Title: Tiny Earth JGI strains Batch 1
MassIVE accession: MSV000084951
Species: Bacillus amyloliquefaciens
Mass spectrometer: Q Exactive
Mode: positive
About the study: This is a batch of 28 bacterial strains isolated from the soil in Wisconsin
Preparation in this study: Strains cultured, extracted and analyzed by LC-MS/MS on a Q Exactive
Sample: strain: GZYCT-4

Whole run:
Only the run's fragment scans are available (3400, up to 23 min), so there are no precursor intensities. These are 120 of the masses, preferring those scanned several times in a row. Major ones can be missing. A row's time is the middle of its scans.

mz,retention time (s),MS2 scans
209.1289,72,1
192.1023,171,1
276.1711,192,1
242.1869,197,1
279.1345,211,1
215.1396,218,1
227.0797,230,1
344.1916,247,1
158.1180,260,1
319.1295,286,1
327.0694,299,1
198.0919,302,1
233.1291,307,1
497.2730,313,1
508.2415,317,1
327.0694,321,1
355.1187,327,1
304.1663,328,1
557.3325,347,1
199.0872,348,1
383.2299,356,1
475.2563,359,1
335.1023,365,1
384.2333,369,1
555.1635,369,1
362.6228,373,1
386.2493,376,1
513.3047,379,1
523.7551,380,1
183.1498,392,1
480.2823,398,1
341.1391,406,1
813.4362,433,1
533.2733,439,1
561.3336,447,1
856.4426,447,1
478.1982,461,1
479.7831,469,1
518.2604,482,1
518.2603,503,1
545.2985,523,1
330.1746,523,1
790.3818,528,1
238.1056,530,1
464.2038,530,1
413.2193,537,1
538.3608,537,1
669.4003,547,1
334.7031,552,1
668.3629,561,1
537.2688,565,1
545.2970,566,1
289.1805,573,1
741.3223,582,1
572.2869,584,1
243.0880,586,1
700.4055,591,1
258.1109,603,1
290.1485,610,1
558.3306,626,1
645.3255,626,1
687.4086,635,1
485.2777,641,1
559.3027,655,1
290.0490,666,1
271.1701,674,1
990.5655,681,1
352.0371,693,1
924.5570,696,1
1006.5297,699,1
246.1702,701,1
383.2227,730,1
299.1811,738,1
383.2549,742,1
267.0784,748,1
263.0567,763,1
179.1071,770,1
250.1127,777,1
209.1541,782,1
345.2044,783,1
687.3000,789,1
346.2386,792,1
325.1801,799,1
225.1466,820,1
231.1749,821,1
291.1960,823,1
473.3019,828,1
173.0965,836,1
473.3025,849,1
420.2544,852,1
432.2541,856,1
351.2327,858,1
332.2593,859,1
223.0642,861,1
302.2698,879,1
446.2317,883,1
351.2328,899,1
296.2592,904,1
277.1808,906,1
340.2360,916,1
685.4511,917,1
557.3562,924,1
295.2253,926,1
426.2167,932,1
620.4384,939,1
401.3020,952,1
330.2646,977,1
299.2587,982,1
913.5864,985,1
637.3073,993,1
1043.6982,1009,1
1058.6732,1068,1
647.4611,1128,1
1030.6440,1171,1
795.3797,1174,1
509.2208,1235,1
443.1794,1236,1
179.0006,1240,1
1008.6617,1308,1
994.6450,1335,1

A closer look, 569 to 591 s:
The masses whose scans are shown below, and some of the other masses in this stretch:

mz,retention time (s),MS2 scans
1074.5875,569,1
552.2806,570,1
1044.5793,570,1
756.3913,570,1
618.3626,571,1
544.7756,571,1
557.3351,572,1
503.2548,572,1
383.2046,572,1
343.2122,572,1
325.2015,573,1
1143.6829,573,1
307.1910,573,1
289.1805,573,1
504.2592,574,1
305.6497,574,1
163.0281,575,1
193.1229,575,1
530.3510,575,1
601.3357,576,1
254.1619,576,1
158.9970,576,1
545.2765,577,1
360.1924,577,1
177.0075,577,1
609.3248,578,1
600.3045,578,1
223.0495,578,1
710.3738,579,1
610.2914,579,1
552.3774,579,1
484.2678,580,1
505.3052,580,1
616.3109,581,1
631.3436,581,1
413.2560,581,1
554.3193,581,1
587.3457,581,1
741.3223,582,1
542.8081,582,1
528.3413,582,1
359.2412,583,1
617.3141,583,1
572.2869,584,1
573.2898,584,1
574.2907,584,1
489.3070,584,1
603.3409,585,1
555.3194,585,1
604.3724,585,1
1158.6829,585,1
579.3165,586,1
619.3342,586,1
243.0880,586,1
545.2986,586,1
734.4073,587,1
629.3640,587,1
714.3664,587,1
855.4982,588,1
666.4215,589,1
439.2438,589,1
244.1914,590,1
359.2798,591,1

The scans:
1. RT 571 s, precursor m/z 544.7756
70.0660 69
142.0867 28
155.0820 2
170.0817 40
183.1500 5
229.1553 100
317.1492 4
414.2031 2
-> Small ions: 170.0817 C8H12NO3+, 142.0867 C7H12NO2+.

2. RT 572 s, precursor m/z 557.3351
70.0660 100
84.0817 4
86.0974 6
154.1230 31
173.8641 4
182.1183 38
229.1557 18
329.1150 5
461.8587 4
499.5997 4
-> Likely formula C30H44N4O6 ([M+H]+, ion C30H45N4O6+). Estimated probability 0.95.
Peaks:
70.0660 C4H8N+
84.0817 C5H10N+
86.0974 C5H12N+
154.1230 C9H16NO+
182.1183 C10H16NO2+
229.1557 C11H21N2O3+
329.1150 C17H17N2O5+

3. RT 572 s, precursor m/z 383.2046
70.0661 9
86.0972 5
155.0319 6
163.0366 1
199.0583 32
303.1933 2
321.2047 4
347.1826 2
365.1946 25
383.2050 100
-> Mass differences fit H2O to 365.1946. Small ions: 86.0972 C5H12N+.

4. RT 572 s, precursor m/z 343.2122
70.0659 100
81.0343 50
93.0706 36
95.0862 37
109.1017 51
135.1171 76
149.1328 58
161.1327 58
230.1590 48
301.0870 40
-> Small ions: 161.1327 C12H17+, 149.1328 C11H17+, 135.1171 C10H15+, 109.1017 C8H13+, 95.0862 C7H11+, 93.0706 C7H9+.

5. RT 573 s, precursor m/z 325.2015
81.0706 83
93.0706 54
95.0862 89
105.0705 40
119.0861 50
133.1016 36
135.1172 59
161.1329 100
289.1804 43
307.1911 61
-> Mass differences fit H2O to 307.1911, 2 H2O to 289.1804. Small ions: 161.1329 C12H17+, 135.1172 C10H15+, 133.1016 C10H13+, 119.0861 C9H11+, 105.0705 C8H9+, 95.0862 C7H11+, 93.0706 C7H9+, 81.0706 C6H9+.

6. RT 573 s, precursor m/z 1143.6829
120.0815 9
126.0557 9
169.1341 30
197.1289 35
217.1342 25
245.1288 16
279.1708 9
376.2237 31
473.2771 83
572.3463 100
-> Ion formula C60H91N10O12+; adduct and structure open. Estimated probability 0.95. Class: Polypeptides.
Peaks:
120.0815 C8H10N+
126.0557 C6H8NO2+
169.1341 C9H17N2O+
197.1289 C10H17N2O2+
217.1342 C13H17N2O+
245.1288 C14H17N2O2+
279.1708 C15H23N2O3+
376.2237 C20H30N3O4+

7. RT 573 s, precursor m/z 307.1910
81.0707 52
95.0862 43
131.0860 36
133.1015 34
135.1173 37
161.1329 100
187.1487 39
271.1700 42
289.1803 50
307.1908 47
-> Mass differences fit H2O to 289.1803, 2 H2O to 271.1700, C6H10O4 to 161.1329. Small ions: 161.1329 C12H17+, 135.1173 C10H15+, 133.1015 C10H13+, 131.0860 C10H11+, 95.0862 C7H11+, 81.0707 C6H9+.

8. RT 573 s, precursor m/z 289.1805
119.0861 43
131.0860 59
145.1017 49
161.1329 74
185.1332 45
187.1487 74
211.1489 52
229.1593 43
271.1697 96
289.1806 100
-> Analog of 4-hydroxy-6-[2-(2-methyl-1,2,4a,5,6,7,8,8a-octahydronaphthalen-1-yl)ethyl]oxan-2-one (CC1C=CC2CCCCC2C1CCC1CC(O)CC(=O)O1); mass difference -4.0313, -H4. Likely C18H24O3, observed as [M+H]+. The link is tentative.
Peaks:
119.0861 C9H11+
131.0860 C10H11+
145.1017 C11H13+
161.1329 C12H17+
185.1332 C14H17+
187.1487 C14H19+
211.1489 C16H19+ loss of C2H6O3
229.1593 C16H21O+ loss of C2H4O2
271.1697 C18H23O2+ loss of H2O
289.1806 C18H25O3+ (precursor)

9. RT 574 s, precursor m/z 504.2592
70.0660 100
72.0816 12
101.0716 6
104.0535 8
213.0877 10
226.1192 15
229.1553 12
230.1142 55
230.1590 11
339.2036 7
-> Small ions: 101.0716 C4H9N2O+.

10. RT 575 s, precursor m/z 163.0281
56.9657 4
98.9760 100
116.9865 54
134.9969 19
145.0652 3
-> Likely inorganic or metal-containing ion. Estimated probability 0.80.

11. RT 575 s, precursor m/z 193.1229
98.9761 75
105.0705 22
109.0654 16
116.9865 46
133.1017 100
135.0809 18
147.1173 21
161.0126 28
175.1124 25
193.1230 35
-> Ion formula C12H17O2+; adduct and structure open. Estimated probability 1.00.
Peaks:
105.0705 C8H9+ loss of C4H8O2
109.0654 C7H9O+ loss of C5H8O
133.1017 C10H13+ loss of C2H4O2
135.0809 C9H11O+ loss of C3H6O
147.1173 C11H15+ loss of CH2O2
175.1124 C12H15O+ loss of H2O
193.1230 C12H17O2+ (precursor)
Chance of each structure for C12H18O3 [M+H-H2O]+:
Jasmonic acid, CCC=CCC1C(=O)CCC1CC(=O)O 21%
other 79%

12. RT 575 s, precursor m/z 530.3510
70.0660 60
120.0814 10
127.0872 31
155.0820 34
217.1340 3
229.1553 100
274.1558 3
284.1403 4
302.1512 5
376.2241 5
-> Small ions: 155.0820 C7H11N2O2+, 127.0872 C6H11N2O+, 120.0814 C8H10N+.

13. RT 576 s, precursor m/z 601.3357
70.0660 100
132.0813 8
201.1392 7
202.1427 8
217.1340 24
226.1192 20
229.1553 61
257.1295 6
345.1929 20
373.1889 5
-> Likely formula C30H44N6O7 ([M+H]+, ion C30H45N6O7+). Estimated probability 0.98. Class: Polypeptides.
Peaks:
70.0660 C4H8N+
132.0813 C9H10N+
201.1392 C13H17N2+
217.1340 C13H17N2O+
226.1192 C10H16N3O3+
229.1553 C11H21N2O3+
257.1295 C15H17N2O2+
373.1889 C19H25N4O4+

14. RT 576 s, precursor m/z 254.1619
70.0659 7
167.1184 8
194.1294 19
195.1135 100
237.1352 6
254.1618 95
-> [M+H]+ of C11H19N5O2; a weak lead is Verpacamide A, NC(N)=NCCCC1NC(=O)C2CCCN2C1=O or something close to it. Estimated probability 0.60.
Peaks:
70.0659 C4H8N+
167.1184 C9H15N2O+ loss of C2H5N3O
194.1294 C10H16N3O+ loss of CH4N2O
195.1135 C10H15N2O2+ loss of CH5N3
237.1352 C11H17N4O2+ loss of NH3
254.1618 C11H20N5O2+ (precursor)

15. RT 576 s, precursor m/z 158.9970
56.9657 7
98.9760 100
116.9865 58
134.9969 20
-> Likely inorganic or metal-containing ion. Estimated probability 0.80.

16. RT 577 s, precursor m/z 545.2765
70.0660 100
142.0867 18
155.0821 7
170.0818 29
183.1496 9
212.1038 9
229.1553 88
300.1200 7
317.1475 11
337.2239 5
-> Small ions: 170.0818 C8H12NO3+, 155.0821 C7H11N2O2+, 142.0867 C7H12NO2+.

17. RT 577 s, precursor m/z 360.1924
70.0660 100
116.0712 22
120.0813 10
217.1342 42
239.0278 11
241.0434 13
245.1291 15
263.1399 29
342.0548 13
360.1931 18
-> [M+H]+ of C19H25N3O4; a weak lead is Pro-Pro-Phe, O=C(O)C(Cc1ccccc1)NC(=O)C1CCCN1C(=O)C1CCCN1 or something close to it. Estimated probability 0.52.
Peaks:
70.0660 C4H8N+
116.0712 C5H10NO2+
120.0813 C8H10N+
217.1342 C13H17N2O+
245.1291 C14H17N2O2+
263.1399 C14H19N2O3+ loss of C5H7NO
360.1931 C19H26N3O4+ (precursor)
Chance of each structure for C19H25N3O4 [M+H]+:
Pro-Pro-Phe, O=C(O)C(Cc1ccccc1)NC(=O)C1CCCN1C(=O)C1CCCN1 34%
Pro-Phe-Pro, O=C(NC(Cc1ccccc1)C(=O)N1CCCC1C(=O)O)C1CCCN1 4%
other 62%

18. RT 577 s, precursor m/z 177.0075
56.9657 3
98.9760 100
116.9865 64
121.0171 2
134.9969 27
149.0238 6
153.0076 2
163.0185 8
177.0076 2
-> Likely calcium adduct ion: CaC4H9O5+. Estimated probability 0.91.

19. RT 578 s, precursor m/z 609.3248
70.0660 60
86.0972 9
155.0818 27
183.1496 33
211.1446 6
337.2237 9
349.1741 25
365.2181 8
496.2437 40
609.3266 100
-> Small ions: 155.0818 C7H11N2O2+, 86.0972 C5H12N+.

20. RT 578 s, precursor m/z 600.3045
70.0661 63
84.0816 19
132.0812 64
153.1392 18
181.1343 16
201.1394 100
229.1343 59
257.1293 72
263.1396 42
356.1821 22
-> Likely formula C30H41N5O8 ([M+H]+, ion C30H42N5O8+). Estimated probability 0.75.
Peaks:
70.0661 C4H8N+
84.0816 C5H10N+
132.0812 C9H10N+
153.1392 C9H17N2+
181.1343 C10H17N2O+
201.1394 C13H17N2+
229.1343 C14H17N2O+
257.1293 C15H17N2O2+
263.1396 C14H19N2O3+
356.1821 C16H26N3O6+

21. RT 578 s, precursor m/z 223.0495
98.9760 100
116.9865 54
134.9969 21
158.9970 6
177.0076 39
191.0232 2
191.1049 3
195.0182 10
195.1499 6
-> Likely calcium adduct ion: CaC6H15O6+. Estimated probability 0.97.

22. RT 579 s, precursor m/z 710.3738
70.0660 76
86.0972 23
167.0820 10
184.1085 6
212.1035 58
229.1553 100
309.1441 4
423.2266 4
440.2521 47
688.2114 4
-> Likely formula C32H51N7O11 ([M+H]+, ion C32H52N7O11+). Estimated probability 0.97.
Peaks:
70.0660 C4H8N+
86.0972 C5H12N+
167.0820 C8H11N2O2+
184.1085 C8H14N3O2+
212.1035 C9H14N3O3+
229.1553 C11H21N2O3+

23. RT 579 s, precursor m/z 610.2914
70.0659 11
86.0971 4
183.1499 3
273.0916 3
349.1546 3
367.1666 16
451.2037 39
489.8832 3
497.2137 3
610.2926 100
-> Ion formula probably C28H44N5O8S+. Another ion of the same compound would help confirm this. Estimated probability 0.80.
Peaks:
70.0659 C4H8N+
86.0971 C5H12N+
183.1499 C10H19N2O+
349.1546 C13H25N4O5S+
451.2037 C21H31N4O5S+
497.2137 C27H33N2O5S+
610.2926 C28H44N5O8S+ (precursor)

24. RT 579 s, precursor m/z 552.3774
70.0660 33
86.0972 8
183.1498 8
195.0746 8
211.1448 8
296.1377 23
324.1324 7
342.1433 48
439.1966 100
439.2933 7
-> Likely formula C28H49N5O6 ([M+H]+, ion C28H50N5O6+).

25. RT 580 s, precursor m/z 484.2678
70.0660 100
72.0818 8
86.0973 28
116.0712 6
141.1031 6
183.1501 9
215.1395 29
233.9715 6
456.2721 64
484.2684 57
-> Likely formula C24H33N7O4 ([M+H]+, ion C24H34N7O4+). Estimated probability 0.92. Class: Carboxylic acids and derivatives.
Peaks:
70.0660 C4H8N+
72.0818 C4H10N+
86.0973 C5H12N+
116.0712 C5H10NO2+
141.1031 C7H13N2O+
183.1501 C10H19N2O+
215.1395 C10H19N2O3+
484.2684 C24H34N7O4+ (precursor)

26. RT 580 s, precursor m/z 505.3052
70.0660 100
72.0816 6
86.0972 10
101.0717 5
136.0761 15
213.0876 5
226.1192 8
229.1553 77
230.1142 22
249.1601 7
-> [M+H]+ of C26H40N4O6; a weak lead is CCC(C)C(NC(=O)C1CCCN1C(=O)C(NC(=O)C(N)Cc1ccc(O)cc1)C(C)CC)C(=O)O or something close to it. Estimated probability 0.52.
Peaks:
70.0660 C4H8N+
72.0816 C4H10N+
86.0972 C5H12N+
101.0717 C4H9N2O+
136.0761 C8H10NO+
213.0876 C9H13N2O4+
226.1192 C10H16N3O3+
229.1553 C11H21N2O3+
230.1142 C9H16N3O4+
249.1601 C14H21N2O2+

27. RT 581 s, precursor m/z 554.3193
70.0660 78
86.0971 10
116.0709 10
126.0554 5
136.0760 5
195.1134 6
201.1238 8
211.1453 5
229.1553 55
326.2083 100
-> Likely formula C26H43N5O8 ([M+H]+, ion C26H44N5O8+). Estimated probability 0.97.
Peaks:
70.0660 C4H8N+
86.0971 C5H12N+
116.0709 C5H10NO2+
126.0554 C6H8NO2+
136.0760 C8H10NO+
195.1134 C10H15N2O2+
201.1238 C9H17N2O3+
211.1453 C11H19N2O2+
229.1553 C11H21N2O3+
326.2083 C16H28N3O4+
Chance of each structure for C26H43N5O8 [M+H]+:
CCC(C)C(NC(=O)C1CCCN1C(=O)C1CCCN1C(=O)C(NC(=O)C(N)CC(=O)O)C(C)CC)C(=O)O (in silico) 11%
other 89%

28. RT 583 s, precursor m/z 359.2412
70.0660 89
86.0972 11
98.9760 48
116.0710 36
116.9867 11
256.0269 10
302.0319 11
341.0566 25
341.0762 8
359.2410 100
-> Ion formula probably C15H31N6O4+. The call may need more than this one scan. Estimated probability 0.53.
Peaks:
70.0660 C4H8N+
86.0972 C5H12N+
116.0710 C5H10NO2+
359.2410 C15H31N6O4+ (precursor)

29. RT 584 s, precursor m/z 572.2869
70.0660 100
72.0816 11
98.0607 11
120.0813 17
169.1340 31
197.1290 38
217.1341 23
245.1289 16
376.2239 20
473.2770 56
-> Small ions: 169.1340 C9H17N2O+, 120.0813 C8H10N+, 98.0607 C5H8NO+.

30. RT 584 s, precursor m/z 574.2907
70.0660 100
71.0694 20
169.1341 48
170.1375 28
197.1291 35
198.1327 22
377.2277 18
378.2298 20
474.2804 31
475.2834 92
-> Small ions: 169.1341 C9H17N2O+.

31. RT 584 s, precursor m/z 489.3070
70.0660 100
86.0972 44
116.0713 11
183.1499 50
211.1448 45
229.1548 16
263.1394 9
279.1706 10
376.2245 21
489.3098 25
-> Likely formula C26H40N4O5 ([M+H]+, ion C26H41N4O5+). Estimated probability 0.96. Class: Polypeptides.
Peaks:
70.0660 C4H8N+
86.0972 C5H12N+
116.0713 C5H10NO2+
183.1499 C10H19N2O+
211.1448 C11H19N2O2+
229.1548 C11H21N2O3+
263.1394 C14H19N2O3+
279.1706 C15H23N2O3+
376.2245 C20H30N3O4+
489.3098 C26H41N4O5+ (precursor)
Chance of each structure for C26H40N4O5 [M+H]+:
CCC(C)C(NC(=O)C(NC(=O)C1CCCN1C(=O)C(N)Cc1ccccc1)C(C)CC)C(=O)O (in silico) 8%
CCC(C)C(NC(=O)C1CCCN1C(=O)C(N)Cc1ccccc1)C(=O)NC(CC(C)C)C(=O)O (in silico) 4%
CCC(C)C(NC(=O)C(CC(C)C)NC(=O)C1CCCN1C(=O)C(N)Cc1ccccc1)C(=O)O (in silico) 3%
other 85%

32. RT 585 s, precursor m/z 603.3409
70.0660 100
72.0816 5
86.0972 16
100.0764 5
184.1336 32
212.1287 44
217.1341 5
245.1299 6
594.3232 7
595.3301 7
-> Small ions: 100.0764 C5H10NO+, 86.0972 C5H12N+.

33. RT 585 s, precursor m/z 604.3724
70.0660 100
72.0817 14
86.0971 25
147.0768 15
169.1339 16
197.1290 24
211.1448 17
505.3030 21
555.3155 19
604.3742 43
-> Ion formula probably C31H50N5O7+. Estimated probability 0.59.
Peaks:
70.0660 C4H8N+
72.0817 C4H10N+
86.0971 C5H12N+
147.0768 C5H11N2O3+
169.1339 C9H17N2O+
197.1290 C10H17N2O2+
211.1448 C11H19N2O2+
505.3030 C26H41N4O6+ loss of C5H9NO
604.3742 C31H50N5O7+ (precursor)

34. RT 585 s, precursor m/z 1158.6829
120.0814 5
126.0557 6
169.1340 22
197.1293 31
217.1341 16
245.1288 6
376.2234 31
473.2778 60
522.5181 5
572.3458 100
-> Small ions: 169.1340 C9H17N2O+, 126.0557 C6H8NO2+, 120.0814 C8H10N+.

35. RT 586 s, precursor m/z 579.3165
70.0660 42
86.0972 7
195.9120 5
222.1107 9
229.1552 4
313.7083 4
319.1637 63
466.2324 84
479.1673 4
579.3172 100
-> Likely formula C30H44N4O6 ([M+Na]+, ion C30H44N4NaO6+). Another ion of the same compound would help confirm this. Estimated probability 0.85.
Peaks:
70.0660 C4H8N+
86.0972 C5H12N+
222.1107 C10H17NNaO3+
229.1552 C11H21N2O3+
319.1637 C15H24N2NaO4+
466.2324 C24H33N3NaO5+
579.3172 C30H44N4NaO6+ (precursor)

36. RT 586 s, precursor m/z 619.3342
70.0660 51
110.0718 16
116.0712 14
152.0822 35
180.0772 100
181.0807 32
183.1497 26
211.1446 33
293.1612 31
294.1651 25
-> Small ions: 152.0822 C7H10N3O+, 116.0712 C5H10NO2+, 110.0718 C5H8N3+.

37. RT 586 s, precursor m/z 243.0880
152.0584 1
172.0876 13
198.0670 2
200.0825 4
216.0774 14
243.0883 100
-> Best structure, with high confidence: lumichrome, Cc1cc2nc3[nH]c(=O)[nH]c(=O)c3nc2cc1C (C12H10N4O2, [M+H]+). Estimated probability 0.95. Class: Pteridines and derivatives.
Peaks:
172.0876 C10H10N3+ loss of C2HNO2
198.0670 C11H8N3O+ loss of CH3NO
200.0825 C11H10N3O+ loss of HNCO
216.0774 C11H10N3O2+ loss of HCN
243.0883 C12H11N4O2+ (precursor)
Chance of each structure for C12H10N4O2 [M+H]+:
lumichrome, Cc1cc2nc3[nH]c(=O)[nH]c(=O)c3nc2cc1C 95%
other 5%

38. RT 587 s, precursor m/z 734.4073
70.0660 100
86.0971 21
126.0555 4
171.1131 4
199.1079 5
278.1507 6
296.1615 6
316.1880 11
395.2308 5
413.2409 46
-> Ion formula C33H57N7NaO10+; adduct and structure open. Another ion of the same compound would help confirm this. Estimated probability 0.92.
Peaks:
70.0660 C4H8N+
86.0971 C5H12N+
126.0555 C6H8NO2+
171.1131 C8H15N2O2+
199.1079 C9H15N2O3+
278.1507 C14H20N3O3+
316.1880 C14H26N3O5+
395.2308 C19H31N4O5+

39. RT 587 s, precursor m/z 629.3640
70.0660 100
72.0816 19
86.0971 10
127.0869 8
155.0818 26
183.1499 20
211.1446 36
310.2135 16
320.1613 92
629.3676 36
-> Small ions: 155.0818 C7H11N2O2+, 127.0869 C6H11N2O+, 86.0971 C5H12N+.

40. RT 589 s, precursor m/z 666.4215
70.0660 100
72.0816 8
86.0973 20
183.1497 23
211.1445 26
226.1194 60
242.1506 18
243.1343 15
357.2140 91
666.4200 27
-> Likely formula C32H55N7O8 ([M+H]+, ion C32H56N7O8+). Estimated probability 0.98.
Peaks:
70.0660 C4H8N+
72.0816 C4H10N+
86.0973 C5H12N+
183.1497 C10H19N2O+
211.1445 C11H19N2O2+
226.1194 C10H16N3O3+
242.1506 C11H20N3O3+
243.1343 C11H19N2O4+
357.2140 C16H29N4O5+
666.4200 C32H56N7O8+ (precursor)

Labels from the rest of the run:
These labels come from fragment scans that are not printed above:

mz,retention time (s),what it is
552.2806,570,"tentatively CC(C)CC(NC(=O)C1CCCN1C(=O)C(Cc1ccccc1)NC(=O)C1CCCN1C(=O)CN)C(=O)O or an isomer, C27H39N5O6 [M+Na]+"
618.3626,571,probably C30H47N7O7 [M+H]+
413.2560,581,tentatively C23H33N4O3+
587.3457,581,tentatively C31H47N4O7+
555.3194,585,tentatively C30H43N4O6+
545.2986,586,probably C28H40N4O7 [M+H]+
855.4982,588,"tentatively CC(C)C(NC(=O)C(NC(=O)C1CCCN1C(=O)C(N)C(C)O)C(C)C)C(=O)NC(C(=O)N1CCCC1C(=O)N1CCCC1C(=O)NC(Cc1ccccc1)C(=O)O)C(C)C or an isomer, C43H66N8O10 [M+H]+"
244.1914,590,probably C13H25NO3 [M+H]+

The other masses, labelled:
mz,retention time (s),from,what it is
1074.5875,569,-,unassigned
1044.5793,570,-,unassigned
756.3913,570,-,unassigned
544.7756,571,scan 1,unassigned
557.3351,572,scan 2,probably C30H44N4O6 [M+H]+
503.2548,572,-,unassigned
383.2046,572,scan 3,unassigned
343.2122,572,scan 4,unassigned
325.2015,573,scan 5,unassigned
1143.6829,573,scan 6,C60H91N10O12+
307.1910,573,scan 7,unassigned
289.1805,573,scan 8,probably C18H24O3 [M+H]+
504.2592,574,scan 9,unassigned
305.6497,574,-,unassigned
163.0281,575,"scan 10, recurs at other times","probably an inorganic or metal-containing ion (perhaps background, or a peak's tail)"
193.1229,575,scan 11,C12H17O2+
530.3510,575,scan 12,unassigned
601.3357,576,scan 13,probably C30H44N6O7 [M+H]+
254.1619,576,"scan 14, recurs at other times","tentatively Verpacamide A or an isomer, C11H19N5O2 [M+H]+ (perhaps background, or a peak's tail)"
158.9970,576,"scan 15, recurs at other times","probably an inorganic or metal-containing ion (perhaps background, or a peak's tail)"
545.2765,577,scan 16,unassigned
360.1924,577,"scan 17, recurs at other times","tentatively Pro-Pro-Phe or an isomer, C19H25N3O4 [M+H]+ (perhaps background, or a peak's tail)"
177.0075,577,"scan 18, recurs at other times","probably a calcium adduct ion (perhaps background, or a peak's tail)"
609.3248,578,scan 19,unassigned
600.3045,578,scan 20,probably C30H41N5O8 [M+H]+
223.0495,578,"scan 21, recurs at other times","probably a calcium adduct ion (perhaps background, or a peak's tail)"
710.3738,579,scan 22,probably C32H51N7O11 [M+H]+
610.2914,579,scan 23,tentatively C28H44N5O8S+
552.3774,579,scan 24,probably C28H49N5O6 [M+H]+
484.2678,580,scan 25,probably C24H33N7O4 [M+H]+
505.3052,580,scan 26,"tentatively CCC(C)C(NC(=O)C1CCCN1C(=O)C(NC(=O)C(N)Cc1ccc(O)cc1)C(C)CC)C(=O)O or an isomer, C26H40N4O6 [M+H]+"
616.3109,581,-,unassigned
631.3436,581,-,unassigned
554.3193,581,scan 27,probably C26H43N5O8 [M+H]+
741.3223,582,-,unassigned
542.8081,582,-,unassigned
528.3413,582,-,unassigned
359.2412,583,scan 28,tentatively C15H31N6O4+
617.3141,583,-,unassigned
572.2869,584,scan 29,unassigned
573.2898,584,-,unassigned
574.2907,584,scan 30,unassigned
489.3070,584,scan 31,probably C26H40N4O5 [M+H]+
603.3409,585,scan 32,unassigned
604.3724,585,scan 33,tentatively C31H50N5O7+
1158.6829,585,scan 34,unassigned
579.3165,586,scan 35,probably C30H44N4O6 [M+Na]+
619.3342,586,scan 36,unassigned
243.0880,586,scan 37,"lumichrome, C12H10N4O2 [M+H]+"
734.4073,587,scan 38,probably C33H57N7NaO10+
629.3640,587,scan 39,unassigned
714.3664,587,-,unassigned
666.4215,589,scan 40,probably C32H55N7O8 [M+H]+
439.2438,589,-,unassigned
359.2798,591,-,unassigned